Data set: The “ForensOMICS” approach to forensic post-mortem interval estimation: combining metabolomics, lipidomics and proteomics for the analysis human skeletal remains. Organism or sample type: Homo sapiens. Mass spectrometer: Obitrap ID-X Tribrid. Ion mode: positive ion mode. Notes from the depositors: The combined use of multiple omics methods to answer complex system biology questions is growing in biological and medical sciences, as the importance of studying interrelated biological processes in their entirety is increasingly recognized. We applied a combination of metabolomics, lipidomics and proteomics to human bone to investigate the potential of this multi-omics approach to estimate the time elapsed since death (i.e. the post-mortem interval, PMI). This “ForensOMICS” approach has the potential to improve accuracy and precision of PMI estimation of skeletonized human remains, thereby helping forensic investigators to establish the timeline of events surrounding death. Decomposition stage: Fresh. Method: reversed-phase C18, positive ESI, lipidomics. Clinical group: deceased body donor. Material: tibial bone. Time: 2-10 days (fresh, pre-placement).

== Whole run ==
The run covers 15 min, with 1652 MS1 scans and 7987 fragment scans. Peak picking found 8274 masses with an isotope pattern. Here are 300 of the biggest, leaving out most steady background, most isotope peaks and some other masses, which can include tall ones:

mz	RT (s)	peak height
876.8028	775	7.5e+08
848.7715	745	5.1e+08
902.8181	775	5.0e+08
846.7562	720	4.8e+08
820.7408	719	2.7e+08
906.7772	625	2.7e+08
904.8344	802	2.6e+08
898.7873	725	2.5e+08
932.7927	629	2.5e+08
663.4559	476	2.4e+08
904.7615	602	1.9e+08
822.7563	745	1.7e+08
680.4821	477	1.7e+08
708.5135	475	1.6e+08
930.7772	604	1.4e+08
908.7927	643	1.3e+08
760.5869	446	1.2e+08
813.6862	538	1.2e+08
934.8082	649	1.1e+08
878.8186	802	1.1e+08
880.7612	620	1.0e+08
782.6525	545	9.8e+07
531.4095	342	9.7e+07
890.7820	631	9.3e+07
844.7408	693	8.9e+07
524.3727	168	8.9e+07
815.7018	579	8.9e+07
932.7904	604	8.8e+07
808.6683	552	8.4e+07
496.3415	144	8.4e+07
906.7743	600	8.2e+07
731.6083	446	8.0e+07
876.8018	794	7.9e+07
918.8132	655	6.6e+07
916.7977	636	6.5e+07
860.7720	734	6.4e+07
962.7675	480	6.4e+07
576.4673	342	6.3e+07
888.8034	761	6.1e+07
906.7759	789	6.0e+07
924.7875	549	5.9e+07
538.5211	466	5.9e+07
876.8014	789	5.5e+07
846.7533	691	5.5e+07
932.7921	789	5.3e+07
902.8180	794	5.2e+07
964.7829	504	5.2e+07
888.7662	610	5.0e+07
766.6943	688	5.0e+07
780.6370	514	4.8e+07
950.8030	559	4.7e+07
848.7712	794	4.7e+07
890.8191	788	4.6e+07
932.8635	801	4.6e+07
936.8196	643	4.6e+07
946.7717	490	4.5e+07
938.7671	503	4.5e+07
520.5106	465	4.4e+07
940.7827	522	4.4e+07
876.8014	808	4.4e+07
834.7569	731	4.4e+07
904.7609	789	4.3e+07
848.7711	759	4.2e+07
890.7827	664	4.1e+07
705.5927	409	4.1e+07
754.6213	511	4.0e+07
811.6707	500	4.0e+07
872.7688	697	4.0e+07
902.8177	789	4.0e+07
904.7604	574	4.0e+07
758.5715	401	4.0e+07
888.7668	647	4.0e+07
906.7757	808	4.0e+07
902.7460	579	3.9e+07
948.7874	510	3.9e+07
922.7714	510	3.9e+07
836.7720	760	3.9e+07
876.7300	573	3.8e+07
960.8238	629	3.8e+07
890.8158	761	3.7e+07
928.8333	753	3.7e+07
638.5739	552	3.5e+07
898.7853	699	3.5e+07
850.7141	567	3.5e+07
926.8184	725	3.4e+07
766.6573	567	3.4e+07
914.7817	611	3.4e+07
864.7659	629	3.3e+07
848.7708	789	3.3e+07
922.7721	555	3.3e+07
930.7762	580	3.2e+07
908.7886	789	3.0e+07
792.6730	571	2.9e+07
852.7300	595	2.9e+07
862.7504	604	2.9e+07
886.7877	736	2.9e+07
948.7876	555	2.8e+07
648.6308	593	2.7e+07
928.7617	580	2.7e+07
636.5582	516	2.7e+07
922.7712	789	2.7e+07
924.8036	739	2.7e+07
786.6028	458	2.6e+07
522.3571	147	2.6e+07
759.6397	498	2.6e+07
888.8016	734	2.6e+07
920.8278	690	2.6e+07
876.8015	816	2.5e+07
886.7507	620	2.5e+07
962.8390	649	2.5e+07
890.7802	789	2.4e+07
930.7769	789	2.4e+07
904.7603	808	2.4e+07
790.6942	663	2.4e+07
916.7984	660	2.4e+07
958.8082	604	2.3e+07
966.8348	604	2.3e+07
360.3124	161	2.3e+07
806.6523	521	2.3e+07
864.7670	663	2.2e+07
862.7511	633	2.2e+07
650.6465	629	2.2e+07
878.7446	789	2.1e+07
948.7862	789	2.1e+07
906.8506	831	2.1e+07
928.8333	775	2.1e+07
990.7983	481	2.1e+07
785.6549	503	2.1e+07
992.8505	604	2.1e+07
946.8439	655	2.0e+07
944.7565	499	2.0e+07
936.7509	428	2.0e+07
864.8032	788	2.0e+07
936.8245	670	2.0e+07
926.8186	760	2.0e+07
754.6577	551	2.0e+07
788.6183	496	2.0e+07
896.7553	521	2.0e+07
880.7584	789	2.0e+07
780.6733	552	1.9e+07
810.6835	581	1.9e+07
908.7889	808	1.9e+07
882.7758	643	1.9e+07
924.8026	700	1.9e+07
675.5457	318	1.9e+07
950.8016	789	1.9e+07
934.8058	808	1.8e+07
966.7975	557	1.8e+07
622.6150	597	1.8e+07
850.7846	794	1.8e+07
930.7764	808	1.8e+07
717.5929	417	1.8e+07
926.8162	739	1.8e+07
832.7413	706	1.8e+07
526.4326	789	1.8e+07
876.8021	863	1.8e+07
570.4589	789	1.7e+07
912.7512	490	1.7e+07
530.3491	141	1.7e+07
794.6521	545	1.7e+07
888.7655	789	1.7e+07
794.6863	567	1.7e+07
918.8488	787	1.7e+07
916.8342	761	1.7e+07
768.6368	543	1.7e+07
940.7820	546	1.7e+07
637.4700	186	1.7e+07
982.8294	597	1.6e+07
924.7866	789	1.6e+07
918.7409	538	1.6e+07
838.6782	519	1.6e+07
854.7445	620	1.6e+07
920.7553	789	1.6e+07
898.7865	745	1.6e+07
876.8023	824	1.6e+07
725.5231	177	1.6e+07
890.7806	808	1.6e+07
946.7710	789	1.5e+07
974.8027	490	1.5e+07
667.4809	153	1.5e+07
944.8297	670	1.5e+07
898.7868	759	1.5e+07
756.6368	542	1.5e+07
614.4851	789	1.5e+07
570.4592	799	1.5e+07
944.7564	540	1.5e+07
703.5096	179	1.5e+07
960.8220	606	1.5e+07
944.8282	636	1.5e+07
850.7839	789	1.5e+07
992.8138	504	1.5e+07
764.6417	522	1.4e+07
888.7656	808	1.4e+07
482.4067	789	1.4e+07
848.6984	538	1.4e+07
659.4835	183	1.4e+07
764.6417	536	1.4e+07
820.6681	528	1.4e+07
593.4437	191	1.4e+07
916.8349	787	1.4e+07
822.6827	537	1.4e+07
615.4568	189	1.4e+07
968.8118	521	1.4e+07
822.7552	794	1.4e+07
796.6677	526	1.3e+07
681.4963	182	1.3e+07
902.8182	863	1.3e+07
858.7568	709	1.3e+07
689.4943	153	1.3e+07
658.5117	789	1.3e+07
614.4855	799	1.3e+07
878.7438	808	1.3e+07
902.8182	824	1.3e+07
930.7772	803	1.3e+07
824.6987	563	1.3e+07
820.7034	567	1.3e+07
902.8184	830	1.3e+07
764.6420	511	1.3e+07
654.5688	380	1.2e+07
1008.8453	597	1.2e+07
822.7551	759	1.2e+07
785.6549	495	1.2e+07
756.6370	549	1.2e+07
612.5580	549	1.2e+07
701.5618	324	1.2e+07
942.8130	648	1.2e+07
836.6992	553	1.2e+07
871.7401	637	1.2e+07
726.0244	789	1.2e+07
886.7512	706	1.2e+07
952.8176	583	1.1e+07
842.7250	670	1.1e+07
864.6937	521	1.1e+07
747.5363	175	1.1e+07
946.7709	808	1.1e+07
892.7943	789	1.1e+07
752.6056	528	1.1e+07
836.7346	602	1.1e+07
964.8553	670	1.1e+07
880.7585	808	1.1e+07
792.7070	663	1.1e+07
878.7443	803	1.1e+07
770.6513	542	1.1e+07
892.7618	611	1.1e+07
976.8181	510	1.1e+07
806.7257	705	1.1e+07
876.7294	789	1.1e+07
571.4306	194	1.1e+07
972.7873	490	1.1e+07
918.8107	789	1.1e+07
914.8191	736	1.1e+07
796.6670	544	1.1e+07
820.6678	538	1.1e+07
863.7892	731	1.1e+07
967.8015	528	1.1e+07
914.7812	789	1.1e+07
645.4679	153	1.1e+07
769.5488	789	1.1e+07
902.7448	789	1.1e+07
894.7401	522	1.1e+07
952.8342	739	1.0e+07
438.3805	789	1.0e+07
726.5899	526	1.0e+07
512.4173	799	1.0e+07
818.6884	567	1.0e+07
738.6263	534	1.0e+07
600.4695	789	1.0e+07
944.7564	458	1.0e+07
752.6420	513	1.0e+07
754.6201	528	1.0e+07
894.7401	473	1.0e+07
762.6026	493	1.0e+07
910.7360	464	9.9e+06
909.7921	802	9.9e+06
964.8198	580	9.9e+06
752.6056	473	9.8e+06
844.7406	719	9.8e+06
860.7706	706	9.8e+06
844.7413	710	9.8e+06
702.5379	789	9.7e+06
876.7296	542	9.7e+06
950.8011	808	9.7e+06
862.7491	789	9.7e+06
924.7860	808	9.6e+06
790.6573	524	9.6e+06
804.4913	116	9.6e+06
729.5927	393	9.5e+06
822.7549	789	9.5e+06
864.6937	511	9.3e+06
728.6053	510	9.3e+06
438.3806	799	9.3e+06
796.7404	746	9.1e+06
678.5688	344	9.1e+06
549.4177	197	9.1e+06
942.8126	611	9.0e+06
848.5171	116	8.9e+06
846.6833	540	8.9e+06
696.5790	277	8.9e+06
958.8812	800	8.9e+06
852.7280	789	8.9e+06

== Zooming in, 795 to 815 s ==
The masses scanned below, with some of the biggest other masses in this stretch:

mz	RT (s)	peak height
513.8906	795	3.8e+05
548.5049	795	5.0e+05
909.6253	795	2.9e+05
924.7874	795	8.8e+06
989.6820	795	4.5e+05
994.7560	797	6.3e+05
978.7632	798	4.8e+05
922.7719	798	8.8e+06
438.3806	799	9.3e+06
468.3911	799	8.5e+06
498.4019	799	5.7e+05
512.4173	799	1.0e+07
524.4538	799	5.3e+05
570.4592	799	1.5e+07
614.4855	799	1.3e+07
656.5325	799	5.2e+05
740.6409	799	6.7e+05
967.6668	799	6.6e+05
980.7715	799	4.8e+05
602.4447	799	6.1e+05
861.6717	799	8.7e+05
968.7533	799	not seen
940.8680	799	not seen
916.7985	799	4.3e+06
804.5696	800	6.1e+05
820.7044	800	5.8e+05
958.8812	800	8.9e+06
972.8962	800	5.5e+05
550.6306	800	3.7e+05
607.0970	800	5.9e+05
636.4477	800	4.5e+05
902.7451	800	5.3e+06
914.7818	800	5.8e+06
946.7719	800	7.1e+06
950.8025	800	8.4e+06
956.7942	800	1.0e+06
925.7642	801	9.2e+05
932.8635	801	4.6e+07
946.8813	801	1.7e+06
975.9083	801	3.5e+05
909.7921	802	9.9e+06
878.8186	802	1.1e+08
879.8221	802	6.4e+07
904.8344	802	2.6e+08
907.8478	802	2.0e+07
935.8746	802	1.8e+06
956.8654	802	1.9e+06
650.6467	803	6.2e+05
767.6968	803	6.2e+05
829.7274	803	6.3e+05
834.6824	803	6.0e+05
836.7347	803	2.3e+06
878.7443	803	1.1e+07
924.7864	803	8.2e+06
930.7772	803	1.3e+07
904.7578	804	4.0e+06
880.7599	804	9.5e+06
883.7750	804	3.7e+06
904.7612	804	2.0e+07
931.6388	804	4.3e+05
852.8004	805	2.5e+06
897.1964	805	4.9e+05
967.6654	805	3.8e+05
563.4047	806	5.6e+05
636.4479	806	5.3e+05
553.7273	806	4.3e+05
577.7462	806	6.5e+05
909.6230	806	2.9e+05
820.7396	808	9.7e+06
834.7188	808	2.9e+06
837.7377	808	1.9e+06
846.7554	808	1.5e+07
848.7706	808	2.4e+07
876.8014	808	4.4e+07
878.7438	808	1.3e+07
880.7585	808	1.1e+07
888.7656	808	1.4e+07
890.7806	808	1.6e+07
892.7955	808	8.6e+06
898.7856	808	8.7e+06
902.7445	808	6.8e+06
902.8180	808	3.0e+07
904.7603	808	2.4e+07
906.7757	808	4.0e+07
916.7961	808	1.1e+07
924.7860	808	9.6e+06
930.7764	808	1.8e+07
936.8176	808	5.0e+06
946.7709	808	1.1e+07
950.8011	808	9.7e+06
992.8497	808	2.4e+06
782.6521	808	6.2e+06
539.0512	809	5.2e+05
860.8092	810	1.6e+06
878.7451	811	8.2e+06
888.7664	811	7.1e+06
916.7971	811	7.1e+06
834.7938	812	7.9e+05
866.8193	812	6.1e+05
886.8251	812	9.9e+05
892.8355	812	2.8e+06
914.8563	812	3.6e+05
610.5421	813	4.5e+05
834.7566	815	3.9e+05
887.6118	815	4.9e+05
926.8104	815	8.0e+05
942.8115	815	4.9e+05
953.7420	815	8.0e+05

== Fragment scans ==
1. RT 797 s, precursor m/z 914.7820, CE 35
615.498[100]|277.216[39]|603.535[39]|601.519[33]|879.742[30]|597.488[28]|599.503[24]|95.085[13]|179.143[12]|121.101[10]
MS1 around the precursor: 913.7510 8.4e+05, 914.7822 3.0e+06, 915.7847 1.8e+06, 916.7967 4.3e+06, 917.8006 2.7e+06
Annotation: Assigned product ions: 615.498 C39H67O5+, 277.216 C18H29O2+. Ion formula probably C57H104NO7+.

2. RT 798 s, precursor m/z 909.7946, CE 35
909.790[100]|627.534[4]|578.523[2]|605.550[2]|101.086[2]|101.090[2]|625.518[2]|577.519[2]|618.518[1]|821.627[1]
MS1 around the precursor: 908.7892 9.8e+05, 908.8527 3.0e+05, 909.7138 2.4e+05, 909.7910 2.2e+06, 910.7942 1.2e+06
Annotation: Ion formula probably C57H106NaO6+.

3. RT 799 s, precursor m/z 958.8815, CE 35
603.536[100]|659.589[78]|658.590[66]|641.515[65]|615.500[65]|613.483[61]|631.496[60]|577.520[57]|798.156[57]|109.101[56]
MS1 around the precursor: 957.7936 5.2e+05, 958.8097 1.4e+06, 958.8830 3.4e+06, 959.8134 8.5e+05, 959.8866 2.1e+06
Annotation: Ion formula probably C61H116NO6+.

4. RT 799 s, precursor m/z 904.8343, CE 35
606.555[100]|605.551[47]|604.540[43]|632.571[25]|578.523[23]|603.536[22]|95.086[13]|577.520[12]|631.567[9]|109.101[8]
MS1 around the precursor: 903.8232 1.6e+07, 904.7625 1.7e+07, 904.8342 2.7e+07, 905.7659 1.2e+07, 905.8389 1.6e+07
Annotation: Appears at about the same time as scan 2, and the two masses fit one molecule, C57H106O6, as [M+Na]+ there and [M+NH4]+ here. Fragment formulas: 631.567 C41H75O4+, 605.551 C39H73O4+, 603.536 C39H71O4+, 577.520 C37H69O4+, 109.101 C8H13+, 95.086 C7H11+. Lipid: TG 54:2 (C57H106O6, [M+NH4]+).

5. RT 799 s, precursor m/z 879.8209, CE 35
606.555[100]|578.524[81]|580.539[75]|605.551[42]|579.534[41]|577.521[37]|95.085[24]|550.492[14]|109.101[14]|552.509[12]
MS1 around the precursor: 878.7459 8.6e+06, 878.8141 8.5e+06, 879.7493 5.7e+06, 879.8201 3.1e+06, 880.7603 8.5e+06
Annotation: The ion is C55H108NO6+. The selected precursor is its M+1 isotope peak. The spectrum may be mixed.

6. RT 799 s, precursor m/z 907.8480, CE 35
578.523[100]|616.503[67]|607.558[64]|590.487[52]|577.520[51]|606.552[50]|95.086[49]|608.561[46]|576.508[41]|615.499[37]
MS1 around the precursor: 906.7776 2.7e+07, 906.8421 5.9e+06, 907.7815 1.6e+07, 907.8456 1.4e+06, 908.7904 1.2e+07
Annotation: The ion is C56H111N2O6+. Another ion of the same compound would help confirm this. The spectrum may be mixed.

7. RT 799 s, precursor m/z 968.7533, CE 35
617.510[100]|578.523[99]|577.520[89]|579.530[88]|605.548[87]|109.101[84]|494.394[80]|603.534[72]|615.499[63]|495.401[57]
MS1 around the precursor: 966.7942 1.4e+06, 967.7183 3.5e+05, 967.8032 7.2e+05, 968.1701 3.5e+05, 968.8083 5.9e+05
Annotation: Fragments with one fitting formula: 109.101 C8H13+. Formula: undetermined. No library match.

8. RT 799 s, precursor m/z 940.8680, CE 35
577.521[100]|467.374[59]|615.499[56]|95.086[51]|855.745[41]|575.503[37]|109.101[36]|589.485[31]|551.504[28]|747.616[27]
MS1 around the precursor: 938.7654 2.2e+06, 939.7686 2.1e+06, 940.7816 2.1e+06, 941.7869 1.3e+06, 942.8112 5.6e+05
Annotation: Ion formula probably C61H114NO5+. Another ion of the same compound would help confirm this.

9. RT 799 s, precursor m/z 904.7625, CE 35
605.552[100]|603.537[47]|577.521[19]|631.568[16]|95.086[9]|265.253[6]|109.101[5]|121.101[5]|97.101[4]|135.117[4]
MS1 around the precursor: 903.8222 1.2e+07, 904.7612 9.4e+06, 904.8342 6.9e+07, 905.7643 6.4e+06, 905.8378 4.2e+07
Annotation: Ion formula probably C55H102NO8+. The spectrum may be mixed.

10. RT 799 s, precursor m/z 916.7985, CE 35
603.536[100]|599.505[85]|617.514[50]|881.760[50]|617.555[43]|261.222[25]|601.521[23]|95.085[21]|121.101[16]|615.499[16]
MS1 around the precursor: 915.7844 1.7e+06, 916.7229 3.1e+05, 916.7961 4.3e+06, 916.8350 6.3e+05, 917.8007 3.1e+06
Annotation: Mass differences fit H2O + NH3 to 881.760. Assigned ions: 617.514 C39H69O5+, 603.536 C39H71O4+, 599.505 C39H67O4+. Ion formula probably C57H106NO7+.

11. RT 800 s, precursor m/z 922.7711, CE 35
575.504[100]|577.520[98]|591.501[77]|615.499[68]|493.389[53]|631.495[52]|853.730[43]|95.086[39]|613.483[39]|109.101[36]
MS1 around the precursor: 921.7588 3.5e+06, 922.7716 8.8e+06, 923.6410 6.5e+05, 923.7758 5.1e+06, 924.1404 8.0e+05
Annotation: Peaks explained: 591.501 C37H67O5+, 577.520 C37H69O4+, 575.504 C37H67O4+, 493.389 C30H53O5+, 109.101 C8H13+, 95.086 C7H11+. Ion formula probably C55H104NO9+.

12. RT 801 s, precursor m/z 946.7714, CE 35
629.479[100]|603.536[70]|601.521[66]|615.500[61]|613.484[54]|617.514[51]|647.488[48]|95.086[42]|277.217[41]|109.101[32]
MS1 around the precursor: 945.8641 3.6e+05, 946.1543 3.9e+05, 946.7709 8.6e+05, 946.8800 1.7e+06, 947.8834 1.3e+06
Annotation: Fragment formulas: 629.479 C39H65O6+, 603.536 C39H71O4+, 601.521 C39H69O4+. Ion formula probably C57H104NO9+. The spectrum may be mixed.

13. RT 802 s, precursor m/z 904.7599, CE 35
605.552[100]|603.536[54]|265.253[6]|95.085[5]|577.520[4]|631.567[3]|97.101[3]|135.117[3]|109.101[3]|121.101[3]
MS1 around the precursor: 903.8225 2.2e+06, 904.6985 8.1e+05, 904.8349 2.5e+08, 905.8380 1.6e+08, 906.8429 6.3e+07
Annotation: Ion formula probably C55H102NO8+. Another ion of the same compound would help confirm this. The spectrum may be mixed.

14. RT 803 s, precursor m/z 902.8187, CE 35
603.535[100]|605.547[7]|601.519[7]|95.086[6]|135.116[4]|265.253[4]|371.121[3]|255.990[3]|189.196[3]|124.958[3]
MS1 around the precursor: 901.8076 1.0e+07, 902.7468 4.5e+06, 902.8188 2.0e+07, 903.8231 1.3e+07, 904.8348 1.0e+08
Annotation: [M+NH4]+ of TG 54:3, C57H104O6 (rule-based lipid annotation).

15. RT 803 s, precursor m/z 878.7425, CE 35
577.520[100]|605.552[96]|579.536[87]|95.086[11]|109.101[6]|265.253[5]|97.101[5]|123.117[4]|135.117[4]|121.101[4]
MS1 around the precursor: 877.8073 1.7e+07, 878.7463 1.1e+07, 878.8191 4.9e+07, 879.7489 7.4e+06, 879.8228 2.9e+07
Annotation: Fragments with one fitting formula: 109.101 C8H13+, 95.086 C7H11+. Formula: undetermined. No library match. The spectrum may be mixed.

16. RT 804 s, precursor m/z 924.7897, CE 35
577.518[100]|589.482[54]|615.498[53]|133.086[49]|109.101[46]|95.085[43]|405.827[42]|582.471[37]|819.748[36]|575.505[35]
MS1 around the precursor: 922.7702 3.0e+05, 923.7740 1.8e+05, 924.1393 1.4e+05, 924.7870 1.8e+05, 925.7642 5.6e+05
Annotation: Fragments with one fitting formula: 133.086 C6H13O3+, 109.101 C8H13+, 95.085 C7H11+. Formula: undetermined. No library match.

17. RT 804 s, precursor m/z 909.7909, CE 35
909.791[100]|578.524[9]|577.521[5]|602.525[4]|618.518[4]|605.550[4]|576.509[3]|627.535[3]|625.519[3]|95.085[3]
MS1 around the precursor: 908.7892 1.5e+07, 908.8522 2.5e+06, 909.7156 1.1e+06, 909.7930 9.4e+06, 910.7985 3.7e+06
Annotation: Comes out with scan 4, and together they fit one molecule, C57H106O6, as [M+NH4]+ there and [M+Na]+ here. That would make the ion C57H106NaO6+.

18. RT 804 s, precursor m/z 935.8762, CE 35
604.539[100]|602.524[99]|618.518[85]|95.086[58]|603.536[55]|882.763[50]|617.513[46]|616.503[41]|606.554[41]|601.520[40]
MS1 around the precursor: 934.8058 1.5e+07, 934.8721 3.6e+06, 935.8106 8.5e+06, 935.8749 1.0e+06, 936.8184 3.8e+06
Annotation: The ion is C58H115N2O6+. Another ion of the same compound would help confirm this.

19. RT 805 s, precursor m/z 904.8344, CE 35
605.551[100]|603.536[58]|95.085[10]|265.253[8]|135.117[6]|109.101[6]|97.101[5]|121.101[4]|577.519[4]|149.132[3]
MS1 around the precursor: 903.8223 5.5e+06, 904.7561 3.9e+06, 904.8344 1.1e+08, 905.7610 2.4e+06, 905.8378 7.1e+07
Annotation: Appears at about the same time as scan 2, and the two masses fit one molecule, C57H106O6, as [M+Na]+ there and [M+NH4]+ here. Assigned product ions: 605.551 C39H73O4+, 603.536 C39H71O4+. Level 3: TG 54:2 | C57H106O6 | [M+NH4]+.

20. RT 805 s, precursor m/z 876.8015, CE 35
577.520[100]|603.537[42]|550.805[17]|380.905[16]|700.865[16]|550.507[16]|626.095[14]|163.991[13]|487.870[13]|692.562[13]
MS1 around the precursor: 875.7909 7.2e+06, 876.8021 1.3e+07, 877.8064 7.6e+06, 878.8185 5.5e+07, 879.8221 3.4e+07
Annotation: Fragment formulas: 603.537 C39H71O4+, 577.520 C37H69O4+. Lipid: TG 52:2 (C55H102O6, [M+NH4]+).

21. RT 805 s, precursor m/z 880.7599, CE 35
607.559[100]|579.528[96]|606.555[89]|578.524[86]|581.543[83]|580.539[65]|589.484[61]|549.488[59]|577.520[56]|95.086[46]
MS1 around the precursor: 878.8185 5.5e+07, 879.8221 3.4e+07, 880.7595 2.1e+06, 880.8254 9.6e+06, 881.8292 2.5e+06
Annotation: Ion formula probably C53H102NO8+. The call may need more than this one scan. The spectrum may be mixed.

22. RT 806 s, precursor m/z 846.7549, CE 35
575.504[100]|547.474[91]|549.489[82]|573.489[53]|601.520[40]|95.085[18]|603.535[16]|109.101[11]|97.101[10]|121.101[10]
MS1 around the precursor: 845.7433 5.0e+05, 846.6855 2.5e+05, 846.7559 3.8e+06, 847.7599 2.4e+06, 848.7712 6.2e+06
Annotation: Peaks explained: 575.504 C37H67O4+, 549.489 C35H65O4+, 547.474 C35H63O4+. triacylglycerol; TG 50:3; C53H96O6; [M+NH4]+.

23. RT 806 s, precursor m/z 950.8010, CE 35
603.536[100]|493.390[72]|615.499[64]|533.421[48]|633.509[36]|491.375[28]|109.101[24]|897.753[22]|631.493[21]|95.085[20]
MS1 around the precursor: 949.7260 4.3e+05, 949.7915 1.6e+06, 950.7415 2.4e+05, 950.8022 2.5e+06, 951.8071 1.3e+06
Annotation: Peaks explained: 633.509 C39H69O6+, 603.536 C39H71O4+, 533.421 C33H57O5+, 493.390 C30H53O5+, 491.375 C30H51O5+, 109.101 C8H13+. Ion formula probably C57H108NO9+.

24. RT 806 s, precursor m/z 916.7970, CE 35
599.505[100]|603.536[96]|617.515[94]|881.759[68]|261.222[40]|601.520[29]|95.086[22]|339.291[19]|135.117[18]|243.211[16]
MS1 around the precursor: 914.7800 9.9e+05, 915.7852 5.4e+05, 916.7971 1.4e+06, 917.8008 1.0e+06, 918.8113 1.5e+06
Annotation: Mass differences fit H2O + NH3 to 881.759. Fragments: 881.759 C57H101O6+, 617.515 C39H69O5+, 603.536 C39H71O4+, 599.505 C39H67O4+. Ion formula probably C57H106NO7+.

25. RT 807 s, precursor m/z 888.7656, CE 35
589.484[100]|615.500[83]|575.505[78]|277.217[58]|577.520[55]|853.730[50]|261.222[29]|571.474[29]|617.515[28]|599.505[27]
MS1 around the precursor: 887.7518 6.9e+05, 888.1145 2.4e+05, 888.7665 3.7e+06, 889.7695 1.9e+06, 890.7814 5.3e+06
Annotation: The ion is C55H102NO7+. Class: Glycerolipids.

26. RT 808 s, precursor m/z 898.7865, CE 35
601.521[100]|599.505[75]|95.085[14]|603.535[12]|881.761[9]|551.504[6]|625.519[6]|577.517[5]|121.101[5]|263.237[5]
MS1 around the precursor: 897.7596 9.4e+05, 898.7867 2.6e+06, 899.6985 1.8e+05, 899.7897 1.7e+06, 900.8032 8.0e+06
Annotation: Fragment formulas: 601.521 C39H69O4+, 599.505 C39H67O4+. Likely formula C57H100O6 ([M+NH4]+, ion C57H104NO6+). Class: Glycerolipids.

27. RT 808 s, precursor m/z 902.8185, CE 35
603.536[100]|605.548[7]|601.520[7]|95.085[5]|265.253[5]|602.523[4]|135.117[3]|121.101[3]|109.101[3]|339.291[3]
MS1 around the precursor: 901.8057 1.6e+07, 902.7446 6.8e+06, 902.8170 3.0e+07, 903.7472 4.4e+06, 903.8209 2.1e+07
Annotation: Assigned ions: 605.548 C39H73O4+, 603.536 C39H71O4+, 601.520 C39H69O4+, 265.253 C18H33O+, 95.085 C7H11+. Lipid: TG 54:3 (C57H104O6, [M+NH4]+). Sum composition; the individual chains are not resolved.

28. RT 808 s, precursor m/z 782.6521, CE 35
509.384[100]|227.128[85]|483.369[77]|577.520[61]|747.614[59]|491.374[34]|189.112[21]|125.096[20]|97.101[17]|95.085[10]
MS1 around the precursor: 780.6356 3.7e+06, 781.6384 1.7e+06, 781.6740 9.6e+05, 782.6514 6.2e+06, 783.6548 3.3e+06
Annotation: Mass differences fit H2O + NH3 to 747.614. Assigned product ions: 577.520 C37H69O4+, 509.384 C30H53O6+, 483.369 C28H51O6+, 227.128 C12H19O4+. Ion formula probably C46H88NO8+.

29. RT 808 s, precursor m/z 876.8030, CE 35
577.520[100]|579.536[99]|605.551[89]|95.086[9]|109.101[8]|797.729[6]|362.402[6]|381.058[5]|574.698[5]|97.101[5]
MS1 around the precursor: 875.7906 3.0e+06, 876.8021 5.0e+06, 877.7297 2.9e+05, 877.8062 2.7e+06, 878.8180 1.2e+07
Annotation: Assigned ions: 605.551 C39H73O4+, 579.536 C37H71O4+, 577.520 C37H69O4+, 109.101 C8H13+, 97.101 C7H13+, 95.086 C7H11+. Likely formula C55H102O6 ([M+NH4]+, ion C55H106NO6+). Class: Glycerolipids.

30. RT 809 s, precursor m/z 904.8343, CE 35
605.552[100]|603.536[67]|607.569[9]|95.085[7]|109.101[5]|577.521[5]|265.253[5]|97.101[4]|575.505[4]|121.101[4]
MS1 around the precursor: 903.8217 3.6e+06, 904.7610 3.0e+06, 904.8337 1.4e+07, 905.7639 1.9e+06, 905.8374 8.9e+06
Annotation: Comes out with scan 2, and together they fit one molecule, C57H106O6, as [M+Na]+ there and [M+NH4]+ here. Assigned ions: 607.569 C39H75O4+, 605.552 C39H73O4+, 603.536 C39H71O4+, 577.521 C37H69O4+, 109.101 C8H13+, 95.085 C7H11+. [M+NH4]+ of TG 54:2, C57H106O6 (rule-based lipid annotation).

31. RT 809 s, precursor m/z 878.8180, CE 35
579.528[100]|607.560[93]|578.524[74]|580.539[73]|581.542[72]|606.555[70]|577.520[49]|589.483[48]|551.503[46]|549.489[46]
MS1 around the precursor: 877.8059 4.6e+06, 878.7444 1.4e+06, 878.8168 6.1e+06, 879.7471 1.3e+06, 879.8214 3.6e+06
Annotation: Fragments: 577.520 C37H69O4+, 551.503 C35H67O4+. Level 3: TG 52:1 | C55H104O6 | [M+NH4]+.

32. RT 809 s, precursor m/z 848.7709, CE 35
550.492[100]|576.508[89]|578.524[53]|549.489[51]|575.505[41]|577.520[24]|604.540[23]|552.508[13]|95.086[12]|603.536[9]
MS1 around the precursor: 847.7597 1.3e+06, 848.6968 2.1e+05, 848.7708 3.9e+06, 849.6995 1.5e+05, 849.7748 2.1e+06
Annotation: Fragment formulas: 577.520 C37H69O4+, 575.505 C37H67O4+, 549.489 C35H65O4+. [M+NH4]+ of TG 50:2, C53H98O6 (rule-based lipid annotation).

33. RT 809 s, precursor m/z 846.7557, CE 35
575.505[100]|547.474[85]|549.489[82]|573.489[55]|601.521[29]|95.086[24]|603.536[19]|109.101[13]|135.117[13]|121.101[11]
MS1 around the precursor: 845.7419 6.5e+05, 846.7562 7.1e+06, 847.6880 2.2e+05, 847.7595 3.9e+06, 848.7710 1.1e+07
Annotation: Assigned ions: 575.505 C37H67O4+, 547.474 C35H63O4+. Level 3: TG 50:3 | C53H96O6 | [M+NH4]+.

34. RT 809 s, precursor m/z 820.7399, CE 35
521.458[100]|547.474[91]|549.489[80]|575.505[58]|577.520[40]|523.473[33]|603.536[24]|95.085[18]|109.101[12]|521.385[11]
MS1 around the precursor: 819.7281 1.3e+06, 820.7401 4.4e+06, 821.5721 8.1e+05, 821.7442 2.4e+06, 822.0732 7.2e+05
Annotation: Peaks explained: 575.505 C37H67O4+, 549.489 C35H65O4+, 547.474 C35H63O4+, 521.458 C33H61O4+. Level 3: TG 48:2 | C51H94O6 | [M+NH4]+.

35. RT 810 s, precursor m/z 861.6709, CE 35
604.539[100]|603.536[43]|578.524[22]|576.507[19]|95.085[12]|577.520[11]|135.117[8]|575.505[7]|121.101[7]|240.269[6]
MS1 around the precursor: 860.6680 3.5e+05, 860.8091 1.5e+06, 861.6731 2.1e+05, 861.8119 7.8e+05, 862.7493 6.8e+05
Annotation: Ion formula probably C44H94NO14+. The selected precursor is its M+1 isotope peak. The spectrum may be mixed.

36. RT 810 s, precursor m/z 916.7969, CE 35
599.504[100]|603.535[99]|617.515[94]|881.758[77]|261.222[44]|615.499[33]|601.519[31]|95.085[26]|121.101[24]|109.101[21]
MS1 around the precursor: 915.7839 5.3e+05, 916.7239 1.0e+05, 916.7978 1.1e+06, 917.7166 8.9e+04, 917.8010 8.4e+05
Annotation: Fragment formulas: 603.535 C39H71O4+, 599.504 C39H67O4+. Likely formula C57H102O7 ([M+NH4]+, ion C57H106NO7+). Class: Glycerolipids.

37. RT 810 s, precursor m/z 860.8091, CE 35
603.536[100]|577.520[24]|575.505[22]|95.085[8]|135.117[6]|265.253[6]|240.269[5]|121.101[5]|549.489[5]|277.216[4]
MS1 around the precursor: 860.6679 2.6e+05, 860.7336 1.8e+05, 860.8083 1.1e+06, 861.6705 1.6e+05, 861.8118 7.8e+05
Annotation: Fragment formulas: 603.536 C39H71O4+, 577.520 C37H69O4+, 575.505 C37H67O4+, 95.085 C7H11+. Likely formula C55H102O5 ([M+NH4]+, ion C55H106NO5+). Class: Glycerolipids.

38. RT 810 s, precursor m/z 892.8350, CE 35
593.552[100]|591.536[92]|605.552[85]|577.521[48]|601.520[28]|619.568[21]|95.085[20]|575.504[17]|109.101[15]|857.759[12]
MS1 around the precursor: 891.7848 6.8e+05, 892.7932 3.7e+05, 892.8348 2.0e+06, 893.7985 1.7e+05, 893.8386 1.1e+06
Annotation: Peaks explained: 605.552 C39H73O4+, 593.552 C38H73O4+, 591.536 C38H71O4+, 577.521 C37H69O4+. Lipid: TG 53:1 (C56H106O6, [M+NH4]+).

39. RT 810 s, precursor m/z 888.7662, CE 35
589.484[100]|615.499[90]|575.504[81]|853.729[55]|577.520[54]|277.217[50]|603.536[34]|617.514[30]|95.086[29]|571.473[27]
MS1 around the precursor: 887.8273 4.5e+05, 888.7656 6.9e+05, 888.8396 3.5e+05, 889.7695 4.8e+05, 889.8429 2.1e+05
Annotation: Fragment formulas: 853.729 C55H97O6+, 615.499 C39H67O5+, 589.484 C37H65O5+, 577.520 C37H69O4+, 575.504 C37H67O4+, 277.217 C18H29O2+. Likely formula C55H98O7 ([M+NH4]+, ion C55H102NO7+). Class: Glycerolipids.

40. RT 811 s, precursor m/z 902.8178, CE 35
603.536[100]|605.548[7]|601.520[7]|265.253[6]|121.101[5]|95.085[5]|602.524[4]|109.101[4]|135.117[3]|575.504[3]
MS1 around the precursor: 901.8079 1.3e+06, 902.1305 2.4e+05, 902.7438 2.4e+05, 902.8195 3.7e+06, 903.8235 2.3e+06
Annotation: Peaks explained: 603.536 C39H71O4+, 601.520 C39H69O4+, 265.253 C18H33O+. Lipid: TG 54:3 (C57H104O6, [M+NH4]+). Only the total of carbons and double bonds is known.

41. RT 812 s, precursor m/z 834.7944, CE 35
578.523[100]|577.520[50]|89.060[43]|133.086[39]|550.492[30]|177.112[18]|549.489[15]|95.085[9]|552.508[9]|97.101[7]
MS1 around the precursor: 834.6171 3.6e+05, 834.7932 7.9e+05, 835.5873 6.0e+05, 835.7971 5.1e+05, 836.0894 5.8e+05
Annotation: Fragment formulas: 577.520 C37H69O4+, 549.489 C35H65O4+, 97.101 C7H13+, 95.085 C7H11+. The ion is C53H104NO5+. Class: Glycerolipids.

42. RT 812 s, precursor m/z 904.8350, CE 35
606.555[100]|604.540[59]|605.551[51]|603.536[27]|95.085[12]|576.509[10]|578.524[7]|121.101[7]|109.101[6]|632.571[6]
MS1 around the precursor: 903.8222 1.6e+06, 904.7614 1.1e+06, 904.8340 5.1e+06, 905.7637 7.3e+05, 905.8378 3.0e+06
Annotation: This mass peaks at the same time as that of scan 2, and together they fit one molecule, C57H106O6, as [M+Na]+ there and [M+NH4]+ here. Peaks explained: 605.551 C39H73O4+, 603.536 C39H71O4+, 95.085 C7H11+. [M+NH4]+ of TG 54:2, C57H106O6 (rule-based lipid annotation).

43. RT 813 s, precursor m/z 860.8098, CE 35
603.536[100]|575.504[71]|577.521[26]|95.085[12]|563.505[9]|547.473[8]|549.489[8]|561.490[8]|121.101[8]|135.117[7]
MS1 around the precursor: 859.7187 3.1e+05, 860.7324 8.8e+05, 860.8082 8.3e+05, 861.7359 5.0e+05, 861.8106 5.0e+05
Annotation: Peaks explained: 603.536 C39H71O4+, 577.521 C37H69O4+, 575.504 C37H67O4+, 563.505 C36H67O4+, 547.473 C35H63O4+, 95.085 C7H11+. Likely formula C55H102O5 ([M+NH4]+, ion C55H106NO5+). Class: Glycerolipids.

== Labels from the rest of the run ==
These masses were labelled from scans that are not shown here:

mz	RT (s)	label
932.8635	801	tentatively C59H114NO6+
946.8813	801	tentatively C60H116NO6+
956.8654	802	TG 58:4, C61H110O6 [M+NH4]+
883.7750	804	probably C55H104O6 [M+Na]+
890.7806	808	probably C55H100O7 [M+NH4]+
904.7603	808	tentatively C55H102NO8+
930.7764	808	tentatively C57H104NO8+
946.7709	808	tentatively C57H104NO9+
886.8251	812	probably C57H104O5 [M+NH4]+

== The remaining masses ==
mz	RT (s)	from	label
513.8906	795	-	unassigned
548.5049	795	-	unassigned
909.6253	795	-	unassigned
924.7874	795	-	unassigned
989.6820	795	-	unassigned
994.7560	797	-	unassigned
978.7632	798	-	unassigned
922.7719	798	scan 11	tentatively C55H104NO9+
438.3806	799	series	likely a PEG-type polymer or detergent, in a series with steps of C2H4O
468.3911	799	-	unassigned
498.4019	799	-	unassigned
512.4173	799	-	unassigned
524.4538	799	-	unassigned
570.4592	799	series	likely a PEG-type polymer or detergent, in a series with steps of C2H4O
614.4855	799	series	likely a PEG-type polymer or detergent, in a series with steps of C2H4O
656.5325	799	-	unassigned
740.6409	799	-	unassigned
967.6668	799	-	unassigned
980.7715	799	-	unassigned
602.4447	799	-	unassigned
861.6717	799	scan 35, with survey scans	probably an isotope peak of 860.6686
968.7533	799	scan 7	unassigned
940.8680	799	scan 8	tentatively C61H114NO5+ (not in the survey scan, so doubtful)
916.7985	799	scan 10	tentatively C57H106NO7+
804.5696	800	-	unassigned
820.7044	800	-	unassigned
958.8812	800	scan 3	tentatively C61H116NO6+
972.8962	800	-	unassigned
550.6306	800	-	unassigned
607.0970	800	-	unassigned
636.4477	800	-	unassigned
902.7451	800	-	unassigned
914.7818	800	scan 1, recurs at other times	tentatively C57H104NO7+ (perhaps background, or a peak's tail)
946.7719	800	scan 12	tentatively C57H104NO9+ (the spectrum may be mixed)
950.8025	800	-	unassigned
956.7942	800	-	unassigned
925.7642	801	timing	probably [M+K]+ of the molecule that gives 904.8344 (TG 54:2)
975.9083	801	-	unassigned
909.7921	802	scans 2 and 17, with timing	probably [M+Na]+ of the molecule that gives 904.8344 (TG 54:2)
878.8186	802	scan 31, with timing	probably [M+NH4]+ of the molecule that gives 883.7750 (C55H104O6)
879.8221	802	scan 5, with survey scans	probably an isotope peak of 878.8186
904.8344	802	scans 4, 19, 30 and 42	TG 54:2, C57H106O6 [M+NH4]+
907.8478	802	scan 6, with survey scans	probably an isotope peak of 904.8344, and not the ion that its scan alone suggests
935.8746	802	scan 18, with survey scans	probably an isotope peak of 932.8635, and not the ion that its scan alone suggests
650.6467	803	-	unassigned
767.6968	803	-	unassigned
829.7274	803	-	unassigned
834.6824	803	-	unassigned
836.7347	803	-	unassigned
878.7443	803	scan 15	unassigned
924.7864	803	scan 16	unassigned
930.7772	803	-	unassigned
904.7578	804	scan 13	tentatively C55H102NO8+ (the spectrum may be mixed)
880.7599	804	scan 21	tentatively C53H102NO8+ (the spectrum may be mixed)
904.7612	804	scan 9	tentatively C55H102NO8+ (the spectrum may be mixed)
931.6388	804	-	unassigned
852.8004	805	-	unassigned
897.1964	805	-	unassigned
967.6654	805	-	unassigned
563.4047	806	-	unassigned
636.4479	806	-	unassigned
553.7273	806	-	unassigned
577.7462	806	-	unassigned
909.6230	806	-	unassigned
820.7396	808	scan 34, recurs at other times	TG 48:2, C51H94O6 [M+NH4]+ (perhaps background, or a peak's tail)
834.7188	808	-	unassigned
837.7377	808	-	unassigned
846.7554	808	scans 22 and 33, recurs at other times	TG 50:3, C53H96O6 [M+NH4]+ (perhaps background, or a peak's tail)
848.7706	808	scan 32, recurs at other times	TG 50:2, C53H98O6 [M+NH4]+ (perhaps background, or a peak's tail)
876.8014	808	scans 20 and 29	TG 52:2, C55H102O6 [M+NH4]+
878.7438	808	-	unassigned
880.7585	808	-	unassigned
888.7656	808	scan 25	C55H102NO7+
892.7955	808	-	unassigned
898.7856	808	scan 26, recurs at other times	probably C57H100O6 [M+NH4]+ (perhaps background, or a peak's tail)
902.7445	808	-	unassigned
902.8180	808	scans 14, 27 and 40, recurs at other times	TG 54:3, C57H104O6 [M+NH4]+ (perhaps background, or a peak's tail)
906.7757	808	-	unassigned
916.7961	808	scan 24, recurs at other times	tentatively C57H106NO7+ (perhaps background, or a peak's tail)
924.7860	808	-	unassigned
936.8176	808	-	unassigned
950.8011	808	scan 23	tentatively C57H108NO9+
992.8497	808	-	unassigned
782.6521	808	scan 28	tentatively C46H88NO8+
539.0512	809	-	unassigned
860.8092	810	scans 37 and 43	probably C55H102O5 [M+NH4]+
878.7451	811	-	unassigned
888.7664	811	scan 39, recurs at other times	probably C55H98O7 [M+NH4]+ (perhaps background, or a peak's tail)
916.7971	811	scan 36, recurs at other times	probably C57H102O7 [M+NH4]+ (perhaps background, or a peak's tail)
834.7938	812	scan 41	C53H104NO5+
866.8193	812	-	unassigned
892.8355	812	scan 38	TG 53:1, C56H106O6 [M+NH4]+
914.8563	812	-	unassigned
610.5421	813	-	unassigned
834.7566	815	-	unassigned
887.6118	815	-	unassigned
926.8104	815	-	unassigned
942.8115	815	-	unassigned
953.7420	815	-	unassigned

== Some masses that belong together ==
- At 802 s, 3 masses probably come from one molecule, TG 54:2 (C57H106O6): 904.8344 [M+NH4]+, 909.7921 [M+Na]+ and 925.7642 [M+K]+.
- At 804 s, 2 masses probably come from one molecule, C55H104O6: 883.7750 [M+Na]+ and 878.8186 [M+NH4]+.